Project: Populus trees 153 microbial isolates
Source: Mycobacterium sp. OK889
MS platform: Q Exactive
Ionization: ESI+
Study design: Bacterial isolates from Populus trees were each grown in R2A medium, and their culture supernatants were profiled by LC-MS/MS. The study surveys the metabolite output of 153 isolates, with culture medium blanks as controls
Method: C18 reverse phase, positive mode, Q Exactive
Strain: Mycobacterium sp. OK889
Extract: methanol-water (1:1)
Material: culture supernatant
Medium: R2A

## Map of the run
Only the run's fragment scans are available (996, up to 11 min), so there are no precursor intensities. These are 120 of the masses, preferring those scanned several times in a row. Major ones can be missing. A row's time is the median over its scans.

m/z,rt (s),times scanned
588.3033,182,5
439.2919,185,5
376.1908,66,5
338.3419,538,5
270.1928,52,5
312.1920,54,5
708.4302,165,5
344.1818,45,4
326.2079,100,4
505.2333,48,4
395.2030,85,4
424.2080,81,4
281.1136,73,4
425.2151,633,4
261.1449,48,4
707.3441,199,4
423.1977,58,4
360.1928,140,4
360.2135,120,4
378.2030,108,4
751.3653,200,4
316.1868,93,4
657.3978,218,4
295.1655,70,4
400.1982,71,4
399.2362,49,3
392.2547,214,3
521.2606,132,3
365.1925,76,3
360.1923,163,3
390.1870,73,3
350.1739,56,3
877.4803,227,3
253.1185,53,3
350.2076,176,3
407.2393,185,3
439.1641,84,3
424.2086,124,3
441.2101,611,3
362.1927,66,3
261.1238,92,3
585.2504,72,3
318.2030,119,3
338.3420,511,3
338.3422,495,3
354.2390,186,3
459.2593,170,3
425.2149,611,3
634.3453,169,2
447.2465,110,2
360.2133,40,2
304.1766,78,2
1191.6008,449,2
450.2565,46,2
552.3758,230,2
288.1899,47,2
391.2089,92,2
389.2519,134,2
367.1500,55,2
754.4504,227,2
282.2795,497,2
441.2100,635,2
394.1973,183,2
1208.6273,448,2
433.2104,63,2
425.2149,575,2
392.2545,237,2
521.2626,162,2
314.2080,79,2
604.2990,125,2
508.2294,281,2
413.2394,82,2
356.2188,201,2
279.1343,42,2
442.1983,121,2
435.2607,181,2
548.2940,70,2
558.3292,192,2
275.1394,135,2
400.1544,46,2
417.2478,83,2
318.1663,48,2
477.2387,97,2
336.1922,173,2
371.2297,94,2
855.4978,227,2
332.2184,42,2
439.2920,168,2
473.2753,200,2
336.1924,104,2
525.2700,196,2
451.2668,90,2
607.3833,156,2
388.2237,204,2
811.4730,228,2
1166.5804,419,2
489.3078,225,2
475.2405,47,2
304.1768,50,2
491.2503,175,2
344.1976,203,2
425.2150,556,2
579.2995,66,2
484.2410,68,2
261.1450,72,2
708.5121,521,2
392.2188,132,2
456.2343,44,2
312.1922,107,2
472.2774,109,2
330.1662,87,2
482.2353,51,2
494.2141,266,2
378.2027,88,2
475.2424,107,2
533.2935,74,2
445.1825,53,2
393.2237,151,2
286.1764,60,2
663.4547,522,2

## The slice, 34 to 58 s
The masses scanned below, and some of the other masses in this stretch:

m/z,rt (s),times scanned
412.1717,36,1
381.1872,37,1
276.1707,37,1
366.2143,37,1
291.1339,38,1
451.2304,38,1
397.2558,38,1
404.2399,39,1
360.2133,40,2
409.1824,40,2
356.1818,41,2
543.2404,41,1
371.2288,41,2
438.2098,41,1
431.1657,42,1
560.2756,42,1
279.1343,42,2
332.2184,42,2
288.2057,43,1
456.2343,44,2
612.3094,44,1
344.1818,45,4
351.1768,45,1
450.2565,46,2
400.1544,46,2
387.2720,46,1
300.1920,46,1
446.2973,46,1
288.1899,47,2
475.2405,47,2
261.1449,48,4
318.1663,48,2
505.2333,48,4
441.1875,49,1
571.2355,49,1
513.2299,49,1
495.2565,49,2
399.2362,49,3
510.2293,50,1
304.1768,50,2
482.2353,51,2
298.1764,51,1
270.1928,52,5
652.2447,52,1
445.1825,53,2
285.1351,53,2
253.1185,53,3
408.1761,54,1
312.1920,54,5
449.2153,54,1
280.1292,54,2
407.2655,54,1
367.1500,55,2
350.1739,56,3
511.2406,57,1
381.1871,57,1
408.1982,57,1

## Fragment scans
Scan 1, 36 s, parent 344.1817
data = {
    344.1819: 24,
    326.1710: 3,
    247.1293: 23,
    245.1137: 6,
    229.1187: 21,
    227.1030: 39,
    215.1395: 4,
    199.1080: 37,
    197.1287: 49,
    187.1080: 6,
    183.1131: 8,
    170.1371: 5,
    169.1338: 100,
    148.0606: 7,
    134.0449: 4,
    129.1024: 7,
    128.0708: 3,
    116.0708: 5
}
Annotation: Tentatively Pro-Val-Glu, CC(C)C(NC(=O)C1CCCN1)C(=O)NC(CCC(=O)O)C(=O)O or a related isomer (C15H25N3O6, [M+H]+).
Assigned peaks:
  116.0708 C5H10NO2+
  148.0606 C5H10NO4+
  169.1338 C9H17N2O+
  183.1131 C9H15N2O2+
  187.1080 C8H15N2O3+
  197.1287 C10H17N2O2+
  199.1080 C9H15N2O3+
  215.1395 C10H19N2O3+
  227.1030 C10H15N2O4+
  229.1187 C10H17N2O4+
  245.1137 C10H17N2O5+ (loss of C5H9NO)
  247.1293 C10H19N2O5+ (loss of C5H7NO)
  344.1819 C15H26N3O6+ (precursor)

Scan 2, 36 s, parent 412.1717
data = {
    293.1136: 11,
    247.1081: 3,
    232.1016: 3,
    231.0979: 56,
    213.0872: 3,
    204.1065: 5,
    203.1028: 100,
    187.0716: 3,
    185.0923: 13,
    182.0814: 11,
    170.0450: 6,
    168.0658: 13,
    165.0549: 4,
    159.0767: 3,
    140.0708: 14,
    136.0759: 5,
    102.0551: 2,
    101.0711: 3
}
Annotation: Tentatively Thr-Glu-Tyr, CC(O)C(N)C(=O)NC(CCC(=O)O)C(=O)NC(Cc1ccc(O)cc1)C(=O)O or a related isomer (C18H25N3O8, [M+H]+).
Ranked candidates for C18H25N3O8 [M+H]+:
  25% Thr-Glu-Tyr, CC(O)C(N)C(=O)NC(CCC(=O)O)C(=O)NC(Cc1ccc(O)cc1)C(=O)O
  75% not listed
Assigned peaks:
  140.0708 C7H10NO2+
  168.0658 C8H10NO3+
  170.0450 C7H8NO4+
  182.0814 C9H12NO3+
  185.0923 C8H13N2O3+
  203.1028 C8H15N2O4+
  231.0979 C9H15N2O5+
  293.1136 C14H17N2O5+

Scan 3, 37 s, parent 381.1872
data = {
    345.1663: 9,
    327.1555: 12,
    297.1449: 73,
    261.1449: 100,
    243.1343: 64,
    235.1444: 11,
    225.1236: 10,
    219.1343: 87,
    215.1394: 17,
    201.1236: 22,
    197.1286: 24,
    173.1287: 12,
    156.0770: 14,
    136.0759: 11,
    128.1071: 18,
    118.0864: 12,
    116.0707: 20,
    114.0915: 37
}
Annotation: Tentative composition C15H29N2O9+.
Assigned peaks:
  114.0915 C6H12NO+
  116.0707 C5H10NO2+
  118.0864 C5H12NO2+
  128.1071 C7H14NO+
  173.1287 C8H17N2O2+
  197.1286 C10H17N2O2+
  201.1236 C9H17N2O3+
  215.1394 C10H19N2O3+
  219.1343 C9H19N2O4+
  235.1444 C13H19N2O2+
  243.1343 C11H19N2O4+
  261.1449 C11H21N2O5+
  297.1449 C14H21N2O5+
  327.1555 C15H23N2O6+ (loss of 3 H2O)
  345.1663 C15H25N2O7+ (loss of 2 H2O)

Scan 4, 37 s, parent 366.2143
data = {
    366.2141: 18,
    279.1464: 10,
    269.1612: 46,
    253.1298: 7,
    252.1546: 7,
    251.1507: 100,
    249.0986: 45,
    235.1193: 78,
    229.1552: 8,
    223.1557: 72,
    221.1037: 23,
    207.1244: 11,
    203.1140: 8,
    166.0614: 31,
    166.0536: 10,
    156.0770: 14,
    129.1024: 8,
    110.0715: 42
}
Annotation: Ion C17H28N5O4+, likely [M+H]+ of C17H27N5O4; structure open.
Ranked candidates for C17H27N5O4 [M+H]+:
  11% CC(C)CC(NC(=O)C(Cc1cnc[nH]1)NC(=O)C1CCCN1)C(=O)O
  6% CCC(C)C(NC(=O)C(Cc1cnc[nH]1)NC(=O)C1CCCN1)C(=O)O
  83% not listed
Assigned peaks:
  110.0715 C5H8N3+
  156.0770 C6H10N3O2+
  166.0536 C11H6N2+•
  166.0614 C7H8N3O2+
  203.1140 C7H15N4O3+
  207.1244 C10H15N4O+
  221.1037 C10H13N4O2+
  223.1557 C11H19N4O+
  229.1552 C11H21N2O3+
  235.1193 C11H15N4O2+
  249.0986 C11H13N4O3+
  251.1507 C12H19N4O2+
  253.1298 C11H17N4O3+
  269.1612 C12H21N4O3+ (loss of C5H7NO)
  279.1464 C13H19N4O3+ (loss of C4H9NO)
  366.2141 C17H28N5O4+ (precursor)

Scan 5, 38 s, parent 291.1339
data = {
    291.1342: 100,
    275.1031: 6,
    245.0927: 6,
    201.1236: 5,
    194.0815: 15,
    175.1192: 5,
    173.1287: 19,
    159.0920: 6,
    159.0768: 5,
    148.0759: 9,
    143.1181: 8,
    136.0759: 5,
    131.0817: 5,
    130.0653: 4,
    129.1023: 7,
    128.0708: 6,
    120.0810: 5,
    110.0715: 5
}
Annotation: Ion C15H19N2O4+, likely [M+H]+ of C15H18N2O4; structure open. This scan alone may not settle the call.
Ranked candidates for C15H18N2O4 [M+H]+:
  31% 2-(butanoylamino)-3-(5-hydroxy-1H-indol-3-yl)propanoic acid, CCCC(=O)NC(Cc1c[nH]c2ccc(O)cc12)C(=O)O
  69% not listed
Assigned peaks:
  128.0708 C6H10NO2+
  130.0653 C9H8N+
  131.0817 C5H11N2O2+
  143.1181 C7H15N2O+
  148.0759 C9H10NO+
  159.0768 C6H11N2O3+
  159.0920 C10H11N2+
  194.0815 C10H12NO3+ (loss of C5H7NO)
  245.0927 C13H13N2O3+ (loss of C2H6O)
  275.1031 C14H15N2O4+ (loss of CH4)
  291.1342 C15H19N2O4+ (precursor)

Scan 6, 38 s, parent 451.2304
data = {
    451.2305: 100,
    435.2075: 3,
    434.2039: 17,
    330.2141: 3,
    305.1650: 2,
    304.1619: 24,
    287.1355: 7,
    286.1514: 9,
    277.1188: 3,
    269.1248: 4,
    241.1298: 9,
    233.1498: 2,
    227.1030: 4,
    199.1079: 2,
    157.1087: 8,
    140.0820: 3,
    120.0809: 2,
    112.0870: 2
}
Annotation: Tentatively Arg-Glu-Phe, NC(N)=NCCCC(N)C(=O)NC(CCC(=O)O)C(=O)NC(Cc1ccccc1)C(=O)O or a related isomer (C20H30N6O6, [M+H]+).
Ranked candidates for C20H30N6O6 [M+H]+:
  22% Arg-Glu-Phe, NC(N)=NCCCC(N)C(=O)NC(CCC(=O)O)C(=O)NC(Cc1ccccc1)C(=O)O
  78% not listed
Assigned peaks:
  112.0870 C5H10N3+
  140.0820 C6H10N3O+
  157.1087 C6H13N4O+
  199.1079 C9H15N2O3+
  227.1030 C10H15N2O4+
  233.1498 C10H21N2O4+
  241.1298 C10H17N4O3+
  269.1248 C11H17N4O4+
  277.1188 C14H17N2O4+
  286.1514 C11H20N5O4+
  287.1355 C11H19N4O5+
  304.1619 C11H22N5O5+
  330.2141 C14H28N5O4+
  434.2039 C20H28N5O6+ (loss of NH3)
  451.2305 C20H31N6O6+ (precursor)

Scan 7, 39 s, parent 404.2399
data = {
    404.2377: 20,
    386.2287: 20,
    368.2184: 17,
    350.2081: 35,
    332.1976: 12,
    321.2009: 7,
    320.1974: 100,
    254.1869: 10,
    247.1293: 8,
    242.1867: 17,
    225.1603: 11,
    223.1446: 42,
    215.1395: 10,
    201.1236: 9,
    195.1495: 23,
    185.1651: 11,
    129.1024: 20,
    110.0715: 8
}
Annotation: Ion C18H34N3O7+, likely [M+H]+ of C18H33N3O7; structure open.
Assigned peaks:
  110.0715 C5H8N3+
  185.1651 C10H21N2O+
  195.1495 C11H19N2O+
  201.1236 C9H17N2O3+
  215.1395 C10H19N2O3+
  223.1446 C12H19N2O2+
  225.1603 C12H21N2O2+
  242.1867 C12H24N3O2+
  247.1293 C10H19N2O5+
  254.1869 C13H24N3O2+
  320.1974 C17H26N3O3+
  332.1976 C18H26N3O3+
  350.2081 C18H28N3O4+ (loss of 3 H2O)
  368.2184 C18H30N3O5+ (loss of 2 H2O)
  386.2287 C18H32N3O6+ (loss of H2O)
  404.2377 C18H34N3O7+ (precursor)

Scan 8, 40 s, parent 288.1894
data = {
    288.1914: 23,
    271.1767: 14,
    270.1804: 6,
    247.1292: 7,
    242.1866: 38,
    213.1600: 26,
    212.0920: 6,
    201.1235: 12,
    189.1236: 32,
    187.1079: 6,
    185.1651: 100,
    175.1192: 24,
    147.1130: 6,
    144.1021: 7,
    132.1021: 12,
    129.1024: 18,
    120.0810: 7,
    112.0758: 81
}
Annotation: Tentative composition C13H26N3O4+.
Assigned peaks:
  112.0758 C6H10NO+
  132.1021 C6H14NO2+
  144.1021 C7H14NO2+
  147.1130 C6H15N2O2+
  185.1651 C10H21N2O+
  187.1079 C8H15N2O3+
  189.1236 C8H17N2O3+ (loss of C5H9NO)
  201.1235 C9H17N2O3+ (loss of C4H9NO)
  213.1600 C11H21N2O2+ (loss of C2H5NO2)
  242.1866 C12H24N3O2+ (loss of CH2O2)
  288.1914 C13H26N3O4+ (precursor)

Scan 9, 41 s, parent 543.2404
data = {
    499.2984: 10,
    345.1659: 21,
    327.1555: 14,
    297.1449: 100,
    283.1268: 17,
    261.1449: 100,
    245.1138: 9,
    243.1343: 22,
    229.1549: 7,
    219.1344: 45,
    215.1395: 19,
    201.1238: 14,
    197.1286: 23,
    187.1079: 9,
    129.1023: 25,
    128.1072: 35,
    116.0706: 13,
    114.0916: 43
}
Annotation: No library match. Formula: undetermined. Mass differences fit C12H20O10 to 219.1344. Low-mass fragments fit 128.1072 C7H14NO+, 116.0706 C5H10NO2+, 114.0916 C6H12NO+.

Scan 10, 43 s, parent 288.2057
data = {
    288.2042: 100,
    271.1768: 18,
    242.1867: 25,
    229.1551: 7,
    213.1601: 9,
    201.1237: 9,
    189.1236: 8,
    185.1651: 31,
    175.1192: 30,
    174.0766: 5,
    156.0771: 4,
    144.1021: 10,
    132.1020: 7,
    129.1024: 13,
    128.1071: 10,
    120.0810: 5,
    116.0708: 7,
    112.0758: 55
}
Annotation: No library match. Formula: undetermined. Low-mass fragments fit 128.1071 C7H14NO+, 112.0758 C6H10NO+.

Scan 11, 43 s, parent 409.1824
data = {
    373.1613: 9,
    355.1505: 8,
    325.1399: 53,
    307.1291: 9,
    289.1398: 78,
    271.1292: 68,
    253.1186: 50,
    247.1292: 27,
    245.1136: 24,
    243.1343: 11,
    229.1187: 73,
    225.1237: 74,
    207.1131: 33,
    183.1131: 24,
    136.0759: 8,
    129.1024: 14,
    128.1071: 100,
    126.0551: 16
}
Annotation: Ion C16H29N2O10+, likely [M+H]+ of C16H28N2O10; structure open.
Assigned peaks:
  126.0551 C6H8NO2+
  128.1071 C7H14NO+
  183.1131 C9H15N2O2+
  207.1131 C11H15N2O2+
  225.1237 C11H17N2O3+
  229.1187 C10H17N2O4+
  243.1343 C11H19N2O4+
  245.1136 C10H17N2O5+
  247.1292 C10H19N2O5+
  271.1292 C12H19N2O5+
  289.1398 C12H21N2O6+
  307.1291 C15H19N2O5+
  325.1399 C15H21N2O6+
  355.1505 C16H23N2O7+ (loss of 3 H2O)
  373.1613 C16H25N2O8+ (loss of 2 H2O)

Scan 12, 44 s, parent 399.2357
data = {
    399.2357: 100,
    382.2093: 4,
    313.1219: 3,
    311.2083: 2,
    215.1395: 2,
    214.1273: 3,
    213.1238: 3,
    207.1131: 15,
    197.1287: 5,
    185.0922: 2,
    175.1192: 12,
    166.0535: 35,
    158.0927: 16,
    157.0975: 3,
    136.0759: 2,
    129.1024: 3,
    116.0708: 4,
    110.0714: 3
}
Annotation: Ion C17H31N6O5+, likely [M+H]+ of C17H30N6O5; structure open. This scan alone may not settle the call.
Assigned peaks:
  110.0714 C5H8N3+
  116.0708 C5H10NO2+
  157.0975 C7H13N2O2+
  158.0927 C6H12N3O2+
  166.0535 C11H6N2+•
  175.1192 C6H15N4O2+
  185.0922 C8H13N2O3+
  197.1287 C10H17N2O2+
  207.1131 C11H15N2O2+
  213.1238 C10H17N2O3+
  215.1395 C10H19N2O3+
  311.2083 C15H27N4O3+ (loss of C2H4N2O2)
  382.2093 C17H28N5O5+ (loss of NH3)
  399.2357 C17H31N6O5+ (precursor)

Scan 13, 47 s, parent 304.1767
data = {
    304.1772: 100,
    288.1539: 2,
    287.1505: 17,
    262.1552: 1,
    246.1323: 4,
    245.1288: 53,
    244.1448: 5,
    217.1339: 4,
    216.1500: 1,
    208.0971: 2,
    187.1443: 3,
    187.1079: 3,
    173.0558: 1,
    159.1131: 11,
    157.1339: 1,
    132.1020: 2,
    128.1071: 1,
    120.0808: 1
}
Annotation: Tentatively N=C(N)NCCCC1NC(=O)C(Cc2ccccc2)NC1=O or a related isomer (C15H21N5O2, [M+H]+).
Assigned peaks:
  159.1131 C7H15N2O2+
  187.1443 C9H19N2O2+
  217.1339 C13H17N2O+ (loss of C2H5N3O)
  244.1448 C14H18N3O+ (loss of CH4N2O)
  245.1288 C14H17N2O2+ (loss of CH5N3)
  287.1505 C15H19N4O2+ (loss of NH3)
  304.1772 C15H22N5O2+ (precursor)

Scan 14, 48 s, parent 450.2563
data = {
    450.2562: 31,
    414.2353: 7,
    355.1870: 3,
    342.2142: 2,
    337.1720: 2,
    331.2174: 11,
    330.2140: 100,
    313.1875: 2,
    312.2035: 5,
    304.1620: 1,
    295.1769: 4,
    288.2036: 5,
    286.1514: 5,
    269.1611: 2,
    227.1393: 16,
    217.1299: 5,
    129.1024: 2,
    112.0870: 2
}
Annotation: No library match. Formula: undetermined.

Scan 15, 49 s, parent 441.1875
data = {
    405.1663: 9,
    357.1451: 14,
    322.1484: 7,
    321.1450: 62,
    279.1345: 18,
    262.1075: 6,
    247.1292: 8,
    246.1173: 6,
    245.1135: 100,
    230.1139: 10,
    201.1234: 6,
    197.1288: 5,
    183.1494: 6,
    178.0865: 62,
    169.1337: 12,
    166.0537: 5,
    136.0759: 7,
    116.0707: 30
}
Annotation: Ion C20H29N2O9+, likely [M+H]+ of C20H28N2O9; structure open. This scan alone may not settle the call.
Assigned peaks:
  116.0707 C5H10NO2+
  169.1337 C9H17N2O+
  178.0865 C10H12NO2+
  183.1494 C10H19N2O+
  197.1288 C10H17N2O2+
  201.1234 C9H17N2O3+
  245.1135 C10H17N2O5+
  247.1292 C10H19N2O5+
  262.1075 C14H16NO4+
  279.1345 C14H19N2O4+
  321.1450 C16H21N2O5+
  357.1451 C19H21N2O5+
  405.1663 C20H25N2O7+ (loss of 2 H2O)

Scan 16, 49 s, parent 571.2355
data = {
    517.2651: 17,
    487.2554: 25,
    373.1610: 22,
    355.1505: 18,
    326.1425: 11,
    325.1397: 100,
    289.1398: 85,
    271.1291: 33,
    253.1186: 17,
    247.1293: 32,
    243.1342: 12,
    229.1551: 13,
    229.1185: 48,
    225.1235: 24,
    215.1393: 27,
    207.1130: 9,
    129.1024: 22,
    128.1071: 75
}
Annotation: Ion C22H39N2O15+, likely [M+H]+ of C22H38N2O15; structure open.
Assigned peaks:
  128.1071 C7H14NO+
  207.1130 C11H15N2O2+
  215.1393 C10H19N2O3+
  225.1235 C11H17N2O3+
  229.1185 C10H17N2O4+
  229.1551 C11H21N2O3+
  243.1342 C11H19N2O4+
  247.1293 C10H19N2O5+
  253.1186 C12H17N2O4+
  271.1291 C12H19N2O5+
  289.1398 C12H21N2O6+
  373.1610 C16H25N2O8+

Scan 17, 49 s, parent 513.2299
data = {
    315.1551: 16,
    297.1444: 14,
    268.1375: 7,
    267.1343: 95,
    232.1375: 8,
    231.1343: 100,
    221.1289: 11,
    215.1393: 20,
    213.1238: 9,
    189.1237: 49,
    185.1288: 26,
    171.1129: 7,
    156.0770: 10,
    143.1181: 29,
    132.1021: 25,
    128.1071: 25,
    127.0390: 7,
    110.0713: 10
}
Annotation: Ion C20H37N2O13+, likely [M+H]+ of C20H36N2O13; structure open.
Assigned peaks:
  127.0390 C6H7O3+
  128.1071 C7H14NO+
  132.1021 C6H14NO2+
  143.1181 C7H15N2O+
  171.1129 C8H15N2O2+
  185.1288 C9H17N2O2+
  189.1237 C8H17N2O3+
  213.1238 C10H17N2O3+
  215.1393 C10H19N2O3+
  221.1289 C12H17N2O2+
  231.1343 C10H19N2O4+
  267.1343 C13H19N2O4+
  315.1551 C14H23N2O6+

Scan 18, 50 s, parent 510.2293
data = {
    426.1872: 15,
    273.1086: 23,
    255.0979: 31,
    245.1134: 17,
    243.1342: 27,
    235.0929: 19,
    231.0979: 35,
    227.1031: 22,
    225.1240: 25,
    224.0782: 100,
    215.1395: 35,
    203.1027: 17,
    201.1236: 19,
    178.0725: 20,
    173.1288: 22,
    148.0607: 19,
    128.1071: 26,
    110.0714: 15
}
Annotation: Tentative composition C20H36N3O12+.
Assigned peaks:
  110.0714 C5H8N3+
  128.1071 C7H14NO+
  148.0607 C5H10NO4+
  173.1288 C8H17N2O2+
  201.1236 C9H17N2O3+
  203.1027 C8H15N2O4+
  215.1395 C10H19N2O3+
  225.1240 C11H17N2O3+
  227.1031 C10H15N2O4+
  231.0979 C9H15N2O5+
  235.0929 C8H15N2O6+
  243.1342 C11H19N2O4+
  245.1134 C10H17N2O5+
  255.0979 C11H15N2O5+
  273.1086 C11H17N2O6+
  426.1872 C19H28N3O8+

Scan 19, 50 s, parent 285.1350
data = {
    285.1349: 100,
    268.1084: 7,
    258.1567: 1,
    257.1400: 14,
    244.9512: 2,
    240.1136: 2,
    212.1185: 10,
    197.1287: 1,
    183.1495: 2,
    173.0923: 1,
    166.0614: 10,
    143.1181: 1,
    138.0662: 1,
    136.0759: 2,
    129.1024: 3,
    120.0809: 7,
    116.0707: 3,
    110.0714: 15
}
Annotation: Tentatively CYCLO(-HIS-PHE), O=C1NC(Cc2cnc[nH]2)C(=O)NC1Cc1ccccc1 or a related isomer (C15H16N4O2, [M+H]+). Class: Carboxylic acids and derivatives.
Assigned peaks:
  110.0714 C5H8N3+
  116.0707 C5H10NO2+
  138.0662 C6H8N3O+
  166.0614 C7H8N3O2+
  212.1185 C13H14N3+ (loss of C2H3NO2)
  240.1136 C14H14N3O+ (loss of CH3NO)
  257.1400 C14H17N4O+ (loss of CO)
  268.1084 C15H14N3O2+ (loss of NH3)
  285.1349 C15H17N4O2+ (precursor)

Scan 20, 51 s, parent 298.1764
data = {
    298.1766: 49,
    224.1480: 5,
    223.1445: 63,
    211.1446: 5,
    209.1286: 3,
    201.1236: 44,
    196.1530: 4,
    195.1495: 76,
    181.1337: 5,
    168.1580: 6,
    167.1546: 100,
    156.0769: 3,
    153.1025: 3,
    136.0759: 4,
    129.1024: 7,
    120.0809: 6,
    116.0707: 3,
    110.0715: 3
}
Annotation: Tentative composition C14H24N3O4+.
Assigned peaks:
  167.1546 C10H19N2+
  181.1337 C10H17N2O+
  195.1495 C11H19N2O+
  201.1236 C9H17N2O3+ (loss of C5H7NO)
  211.1446 C11H19N2O2+ (loss of C3H5NO2)
  223.1445 C12H19N2O2+ (loss of C2H5NO2)
  298.1766 C14H24N3O4+ (precursor)

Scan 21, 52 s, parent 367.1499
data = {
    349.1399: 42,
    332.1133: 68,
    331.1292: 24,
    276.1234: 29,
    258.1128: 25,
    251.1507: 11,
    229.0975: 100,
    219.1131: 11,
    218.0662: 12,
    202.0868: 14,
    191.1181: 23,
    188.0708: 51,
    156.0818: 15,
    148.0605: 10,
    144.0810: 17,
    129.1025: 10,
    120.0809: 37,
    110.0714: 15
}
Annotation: [M+H]+ of C17H22N2O7; probably 1-beta-D-Glucopyranosyl-L-tryptophan, NC(Cc1cn(C2OC(CO)C(O)C(O)C2O)c2ccccc12)C(=O)O or a near isomer.
Assigned peaks:
  144.0810 C10H10N+
  148.0605 C5H10NO4+
  156.0818 C11H10N+
  188.0708 C11H10NO2+
  191.1181 C11H15N2O+
  202.0868 C12H12NO2+
  218.0662 C8H12NO6+
  219.1131 C12H15N2O2+
  229.0975 C13H13N2O2+
  258.1128 C15H16NO3+
  276.1234 C15H18NO4+ (loss of C2H5NO3)
  331.1292 C17H19N2O5+ (loss of 2 H2O)
  332.1133 C17H18NO6+ (loss of H2O + NH3)
  349.1399 C17H21N2O6+ (loss of H2O)

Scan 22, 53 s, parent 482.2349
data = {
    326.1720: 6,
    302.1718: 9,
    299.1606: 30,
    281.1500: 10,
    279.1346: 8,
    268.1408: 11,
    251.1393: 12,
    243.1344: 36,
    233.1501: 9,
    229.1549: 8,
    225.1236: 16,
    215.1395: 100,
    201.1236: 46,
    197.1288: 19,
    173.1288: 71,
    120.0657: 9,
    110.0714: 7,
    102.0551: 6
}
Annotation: Tentative composition C19H36N3O11+.
Assigned peaks:
  102.0551 C4H8NO2+
  110.0714 C5H8N3+
  173.1288 C8H17N2O2+
  197.1288 C10H17N2O2+
  201.1236 C9H17N2O3+
  215.1395 C10H19N2O3+
  225.1236 C11H17N2O3+
  229.1549 C11H21N2O3+
  233.1501 C10H21N2O4+
  243.1344 C11H19N2O4+
  251.1393 C13H19N2O3+
  299.1606 C14H23N2O5+
  302.1718 C13H24N3O5+

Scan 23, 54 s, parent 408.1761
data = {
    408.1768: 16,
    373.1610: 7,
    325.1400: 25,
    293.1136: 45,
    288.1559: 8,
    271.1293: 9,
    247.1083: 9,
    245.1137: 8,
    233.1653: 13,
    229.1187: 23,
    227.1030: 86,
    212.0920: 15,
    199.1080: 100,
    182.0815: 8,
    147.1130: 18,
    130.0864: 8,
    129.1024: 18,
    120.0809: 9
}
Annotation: Tentatively Pro-Glu-Tyr, O=C(O)CCC(NC(=O)C1CCCN1)C(=O)NC(Cc1ccc(O)cc1)C(=O)O or a related isomer (C19H25N3O7, [M+H]+).
Ranked candidates for C19H25N3O7 [M+H]+:
  27% Pro-Glu-Tyr, O=C(O)CCC(NC(=O)C1CCCN1)C(=O)NC(Cc1ccc(O)cc1)C(=O)O
  73% not listed
Assigned peaks:
  130.0864 C6H12NO2+
  147.1130 C6H15N2O2+
  182.0815 C9H12NO3+
  199.1080 C9H15N2O3+
  212.0920 C10H14NO4+
  227.1030 C10H15N2O4+
  229.1187 C10H17N2O4+
  233.1653 C14H21N2O+
  245.1137 C10H17N2O5+
  247.1083 C13H15N2O3+
  271.1293 C12H19N2O5+
  288.1559 C12H22N3O5+
  293.1136 C14H17N2O5+
  325.1400 C15H21N2O6+ (loss of C4H5NO)
  408.1768 C19H26N3O7+ (precursor)

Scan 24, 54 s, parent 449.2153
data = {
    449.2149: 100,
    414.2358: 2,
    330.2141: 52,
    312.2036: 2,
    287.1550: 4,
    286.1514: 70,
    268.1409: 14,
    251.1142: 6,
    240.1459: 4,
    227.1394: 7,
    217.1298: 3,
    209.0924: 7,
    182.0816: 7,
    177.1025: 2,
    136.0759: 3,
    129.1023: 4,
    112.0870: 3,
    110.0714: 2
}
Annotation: Ion C20H29N6O6+, likely [M+H]+ of C20H28N6O6; structure open.
Assigned peaks:
  182.0816 C9H12NO3+
  209.0924 C10H13N2O3+
  227.1394 C11H19N2O3+
  240.1459 C10H18N5O2+
  251.1142 C11H15N4O3+
  268.1409 C11H18N5O3+
  286.1514 C11H20N5O4+
  449.2149 C20H29N6O6+ (precursor)

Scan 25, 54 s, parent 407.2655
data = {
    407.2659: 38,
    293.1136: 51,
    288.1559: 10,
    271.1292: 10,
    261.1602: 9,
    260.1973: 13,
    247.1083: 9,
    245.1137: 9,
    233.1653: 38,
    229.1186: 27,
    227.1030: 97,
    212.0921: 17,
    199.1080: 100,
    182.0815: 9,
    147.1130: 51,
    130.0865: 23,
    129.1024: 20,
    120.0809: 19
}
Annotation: Tentatively FIK, CCC(C)C(NC(=O)C(N)Cc1ccccc1)C(=O)NC(CCCCN)C(=O)O or a related isomer (C21H34N4O4, [M+H]+). Class: Polypeptides.
Assigned peaks:
  130.0865 C6H12NO2+
  147.1130 C6H15N2O2+
  182.0815 C9H12NO3+
  199.1080 C9H15N2O3+
  212.0921 C10H14NO4+
  227.1030 C10H15N2O4+
  229.1186 C10H17N2O4+
  233.1653 C14H21N2O+
  247.1083 C13H15N2O3+
  260.1973 C12H26N3O3+
  261.1602 C15H21N2O2+
  407.2659 C21H35N4O4+ (precursor)

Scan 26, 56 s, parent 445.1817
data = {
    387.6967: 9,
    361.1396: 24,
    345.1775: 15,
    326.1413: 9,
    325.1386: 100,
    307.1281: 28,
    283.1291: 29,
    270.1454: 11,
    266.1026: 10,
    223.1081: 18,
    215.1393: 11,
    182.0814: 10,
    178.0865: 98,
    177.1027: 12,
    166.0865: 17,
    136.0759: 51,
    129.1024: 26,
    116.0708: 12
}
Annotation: Ion C19H29N2O10+, likely [M+H]+ of C19H28N2O10; structure open.
Assigned peaks:
  116.0708 C5H10NO2+
  166.0865 C9H12NO2+
  177.1027 C10H13N2O+
  178.0865 C10H12NO2+
  182.0814 C9H12NO3+
  215.1393 C10H19N2O3+
  223.1081 C11H15N2O3+
  266.1026 C13H16NO5+
  270.1454 C14H22O5+•
  283.1291 C13H19N2O5+
  307.1281 C15H19N2O5+
  325.1386 C15H21N2O6+
  345.1775 C16H27NO7+•
  361.1396 C18H21N2O6+

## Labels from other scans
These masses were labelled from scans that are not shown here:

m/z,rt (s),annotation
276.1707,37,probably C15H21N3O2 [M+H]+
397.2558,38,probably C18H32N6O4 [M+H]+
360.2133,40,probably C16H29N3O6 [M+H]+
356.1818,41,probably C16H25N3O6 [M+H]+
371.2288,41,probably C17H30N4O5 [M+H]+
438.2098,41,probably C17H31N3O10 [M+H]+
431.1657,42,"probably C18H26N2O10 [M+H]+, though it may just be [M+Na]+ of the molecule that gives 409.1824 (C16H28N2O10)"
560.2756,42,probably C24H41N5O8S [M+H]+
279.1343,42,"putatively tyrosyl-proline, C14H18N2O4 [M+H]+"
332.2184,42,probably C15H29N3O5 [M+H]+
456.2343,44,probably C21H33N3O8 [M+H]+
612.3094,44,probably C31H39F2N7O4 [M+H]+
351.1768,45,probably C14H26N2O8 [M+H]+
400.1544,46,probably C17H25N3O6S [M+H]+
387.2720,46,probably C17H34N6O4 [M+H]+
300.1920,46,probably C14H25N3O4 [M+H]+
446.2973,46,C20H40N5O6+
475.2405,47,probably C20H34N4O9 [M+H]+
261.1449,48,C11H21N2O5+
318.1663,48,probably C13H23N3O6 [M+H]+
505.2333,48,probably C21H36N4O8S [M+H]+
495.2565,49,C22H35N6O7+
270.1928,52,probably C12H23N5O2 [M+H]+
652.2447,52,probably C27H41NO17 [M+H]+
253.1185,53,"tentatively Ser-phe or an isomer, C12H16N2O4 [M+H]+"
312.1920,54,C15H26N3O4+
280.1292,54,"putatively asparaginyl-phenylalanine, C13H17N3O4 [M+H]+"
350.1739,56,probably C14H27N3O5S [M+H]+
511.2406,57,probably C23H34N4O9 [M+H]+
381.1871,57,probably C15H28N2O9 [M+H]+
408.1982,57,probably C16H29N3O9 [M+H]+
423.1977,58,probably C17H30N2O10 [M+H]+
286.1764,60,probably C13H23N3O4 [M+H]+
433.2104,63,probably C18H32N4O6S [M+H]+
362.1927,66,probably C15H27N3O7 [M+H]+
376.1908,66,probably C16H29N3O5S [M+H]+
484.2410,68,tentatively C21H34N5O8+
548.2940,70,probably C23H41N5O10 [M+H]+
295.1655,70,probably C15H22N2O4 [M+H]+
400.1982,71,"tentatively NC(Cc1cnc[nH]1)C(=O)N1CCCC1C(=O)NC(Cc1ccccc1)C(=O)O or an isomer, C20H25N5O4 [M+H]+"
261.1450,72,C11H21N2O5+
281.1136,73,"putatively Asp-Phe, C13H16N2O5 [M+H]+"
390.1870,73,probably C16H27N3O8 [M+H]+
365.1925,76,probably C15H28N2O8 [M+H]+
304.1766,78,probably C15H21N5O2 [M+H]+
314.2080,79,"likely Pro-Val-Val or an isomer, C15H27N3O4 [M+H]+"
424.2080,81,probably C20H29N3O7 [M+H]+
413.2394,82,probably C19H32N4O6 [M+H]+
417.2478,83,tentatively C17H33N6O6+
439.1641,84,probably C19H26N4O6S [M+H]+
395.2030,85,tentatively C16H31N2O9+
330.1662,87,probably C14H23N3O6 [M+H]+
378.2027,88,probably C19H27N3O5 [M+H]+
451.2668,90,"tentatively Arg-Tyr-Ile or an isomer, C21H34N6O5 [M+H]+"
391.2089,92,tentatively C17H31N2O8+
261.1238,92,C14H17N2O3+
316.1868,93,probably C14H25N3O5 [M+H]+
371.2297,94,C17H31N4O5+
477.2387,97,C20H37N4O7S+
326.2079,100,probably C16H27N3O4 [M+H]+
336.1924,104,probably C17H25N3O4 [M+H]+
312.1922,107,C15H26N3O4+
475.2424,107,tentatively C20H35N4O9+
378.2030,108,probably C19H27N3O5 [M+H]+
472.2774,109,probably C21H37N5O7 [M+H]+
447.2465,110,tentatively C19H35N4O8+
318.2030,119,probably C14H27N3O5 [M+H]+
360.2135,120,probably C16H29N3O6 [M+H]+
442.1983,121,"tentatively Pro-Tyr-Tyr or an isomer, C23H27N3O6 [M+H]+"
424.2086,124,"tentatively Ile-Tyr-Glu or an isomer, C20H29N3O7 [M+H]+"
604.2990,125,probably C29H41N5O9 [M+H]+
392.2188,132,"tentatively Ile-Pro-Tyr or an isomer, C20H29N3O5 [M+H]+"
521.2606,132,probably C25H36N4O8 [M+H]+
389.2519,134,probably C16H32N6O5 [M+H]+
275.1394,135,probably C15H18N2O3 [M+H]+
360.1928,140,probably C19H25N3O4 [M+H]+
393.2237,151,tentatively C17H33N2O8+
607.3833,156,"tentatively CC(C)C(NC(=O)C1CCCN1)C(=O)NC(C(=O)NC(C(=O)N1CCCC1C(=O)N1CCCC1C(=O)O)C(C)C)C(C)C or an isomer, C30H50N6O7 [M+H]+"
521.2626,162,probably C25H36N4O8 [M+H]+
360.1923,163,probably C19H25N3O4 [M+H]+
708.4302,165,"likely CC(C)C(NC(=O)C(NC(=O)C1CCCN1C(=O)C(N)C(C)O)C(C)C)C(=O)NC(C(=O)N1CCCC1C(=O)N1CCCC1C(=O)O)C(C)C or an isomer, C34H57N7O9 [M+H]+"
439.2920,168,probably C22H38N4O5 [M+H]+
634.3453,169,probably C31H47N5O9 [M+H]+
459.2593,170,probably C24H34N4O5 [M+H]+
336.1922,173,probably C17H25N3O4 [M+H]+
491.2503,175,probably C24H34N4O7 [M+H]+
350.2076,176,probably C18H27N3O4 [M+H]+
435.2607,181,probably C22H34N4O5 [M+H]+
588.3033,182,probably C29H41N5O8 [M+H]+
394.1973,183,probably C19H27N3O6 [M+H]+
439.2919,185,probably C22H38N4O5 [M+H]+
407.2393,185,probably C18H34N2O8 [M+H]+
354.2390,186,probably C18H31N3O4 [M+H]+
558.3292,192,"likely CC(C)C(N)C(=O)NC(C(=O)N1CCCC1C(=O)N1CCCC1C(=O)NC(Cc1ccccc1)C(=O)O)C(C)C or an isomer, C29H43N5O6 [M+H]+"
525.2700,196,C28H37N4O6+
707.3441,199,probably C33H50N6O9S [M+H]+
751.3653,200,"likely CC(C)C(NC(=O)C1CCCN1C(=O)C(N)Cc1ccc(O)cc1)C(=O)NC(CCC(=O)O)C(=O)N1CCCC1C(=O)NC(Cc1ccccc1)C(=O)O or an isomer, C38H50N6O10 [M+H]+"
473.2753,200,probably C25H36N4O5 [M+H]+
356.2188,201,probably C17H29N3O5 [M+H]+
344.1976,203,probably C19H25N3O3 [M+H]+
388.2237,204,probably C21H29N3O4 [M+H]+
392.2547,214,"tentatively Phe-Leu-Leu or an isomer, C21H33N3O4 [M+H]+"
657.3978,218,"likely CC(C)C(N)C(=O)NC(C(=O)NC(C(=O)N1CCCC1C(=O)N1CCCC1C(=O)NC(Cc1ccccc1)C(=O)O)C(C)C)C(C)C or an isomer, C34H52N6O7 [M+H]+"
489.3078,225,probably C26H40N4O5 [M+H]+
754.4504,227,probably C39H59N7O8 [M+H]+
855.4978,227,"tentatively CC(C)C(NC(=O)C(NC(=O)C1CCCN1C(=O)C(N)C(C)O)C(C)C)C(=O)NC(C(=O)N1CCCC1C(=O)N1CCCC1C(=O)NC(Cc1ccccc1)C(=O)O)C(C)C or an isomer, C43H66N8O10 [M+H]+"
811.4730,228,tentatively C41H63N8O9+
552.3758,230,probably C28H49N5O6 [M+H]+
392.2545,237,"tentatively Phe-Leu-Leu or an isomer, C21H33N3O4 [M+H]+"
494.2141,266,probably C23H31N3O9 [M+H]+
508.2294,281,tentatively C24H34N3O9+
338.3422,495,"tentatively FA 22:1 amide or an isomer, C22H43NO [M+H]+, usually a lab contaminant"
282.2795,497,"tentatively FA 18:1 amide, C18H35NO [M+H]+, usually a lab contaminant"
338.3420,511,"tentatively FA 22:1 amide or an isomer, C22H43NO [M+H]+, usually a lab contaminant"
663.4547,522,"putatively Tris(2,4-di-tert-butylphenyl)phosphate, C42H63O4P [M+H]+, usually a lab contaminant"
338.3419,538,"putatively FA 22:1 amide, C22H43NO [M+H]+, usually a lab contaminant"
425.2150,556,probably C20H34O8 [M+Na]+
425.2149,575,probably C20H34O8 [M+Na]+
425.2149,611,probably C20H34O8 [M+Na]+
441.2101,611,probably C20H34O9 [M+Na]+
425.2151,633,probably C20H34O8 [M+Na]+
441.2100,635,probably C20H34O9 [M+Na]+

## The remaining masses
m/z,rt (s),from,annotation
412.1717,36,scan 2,"tentatively Thr-Glu-Tyr or an isomer, C18H25N3O8 [M+H]+"
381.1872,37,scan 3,tentatively C15H29N2O9+
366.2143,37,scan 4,probably C17H27N5O4 [M+H]+
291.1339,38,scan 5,probably C15H18N2O4 [M+H]+
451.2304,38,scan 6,"tentatively Arg-Glu-Phe or an isomer, C20H30N6O6 [M+H]+"
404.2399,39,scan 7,probably C18H33N3O7 [M+H]+
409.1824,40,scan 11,probably C16H28N2O10 [M+H]+
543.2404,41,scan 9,unlabelled
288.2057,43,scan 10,unlabelled
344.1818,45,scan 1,"tentatively Pro-Val-Glu or an isomer, C15H25N3O6 [M+H]+"
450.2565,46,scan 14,unlabelled
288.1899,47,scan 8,tentatively C13H26N3O4+
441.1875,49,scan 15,probably C20H28N2O9 [M+H]+
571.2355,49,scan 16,probably C22H38N2O15 [M+H]+
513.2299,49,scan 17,probably C20H36N2O13 [M+H]+
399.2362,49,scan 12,probably C17H30N6O5 [M+H]+
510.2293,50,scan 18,tentatively C20H36N3O12+
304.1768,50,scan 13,"tentatively N=C(N)NCCCC1NC(=O)C(Cc2ccccc2)NC1=O or an isomer, C15H21N5O2 [M+H]+"
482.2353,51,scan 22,tentatively C19H36N3O11+
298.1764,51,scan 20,tentatively C14H24N3O4+
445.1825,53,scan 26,probably C19H28N2O10 [M+H]+
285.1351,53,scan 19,"tentatively CYCLO(-HIS-PHE) or an isomer, C15H16N4O2 [M+H]+"
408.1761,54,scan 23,"tentatively Pro-Glu-Tyr or an isomer, C19H25N3O7 [M+H]+"
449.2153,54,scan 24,probably C20H28N6O6 [M+H]+
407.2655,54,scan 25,"tentatively FIK or an isomer, C21H34N4O4 [M+H]+"
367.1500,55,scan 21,"likely 1-beta-D-Glucopyranosyl-L-tryptophan or an isomer, C17H22N2O7 [M+H]+"
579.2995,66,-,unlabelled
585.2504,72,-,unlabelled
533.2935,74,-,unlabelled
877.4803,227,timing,probably [M+Na]+ of the molecule that gives 855.4978 (C43H66N8O10)
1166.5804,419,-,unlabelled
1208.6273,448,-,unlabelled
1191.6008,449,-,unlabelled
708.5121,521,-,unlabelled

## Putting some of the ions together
- At 227 s, 2 masses probably come from one molecule, tentatively CC(C)C(NC(=O)C(NC(=O)C1CCCN1C(=O)C(N)C(C)O)C(C)C)C(=O)NC(C(=O)N1CCCC1C(=O)N1CCCC1C(=O)NC(Cc1ccccc1)C(=O)O)C(C)C or an isomer (C43H66N8O10): 855.4978 [M+H]+ and 877.4803 [M+Na]+.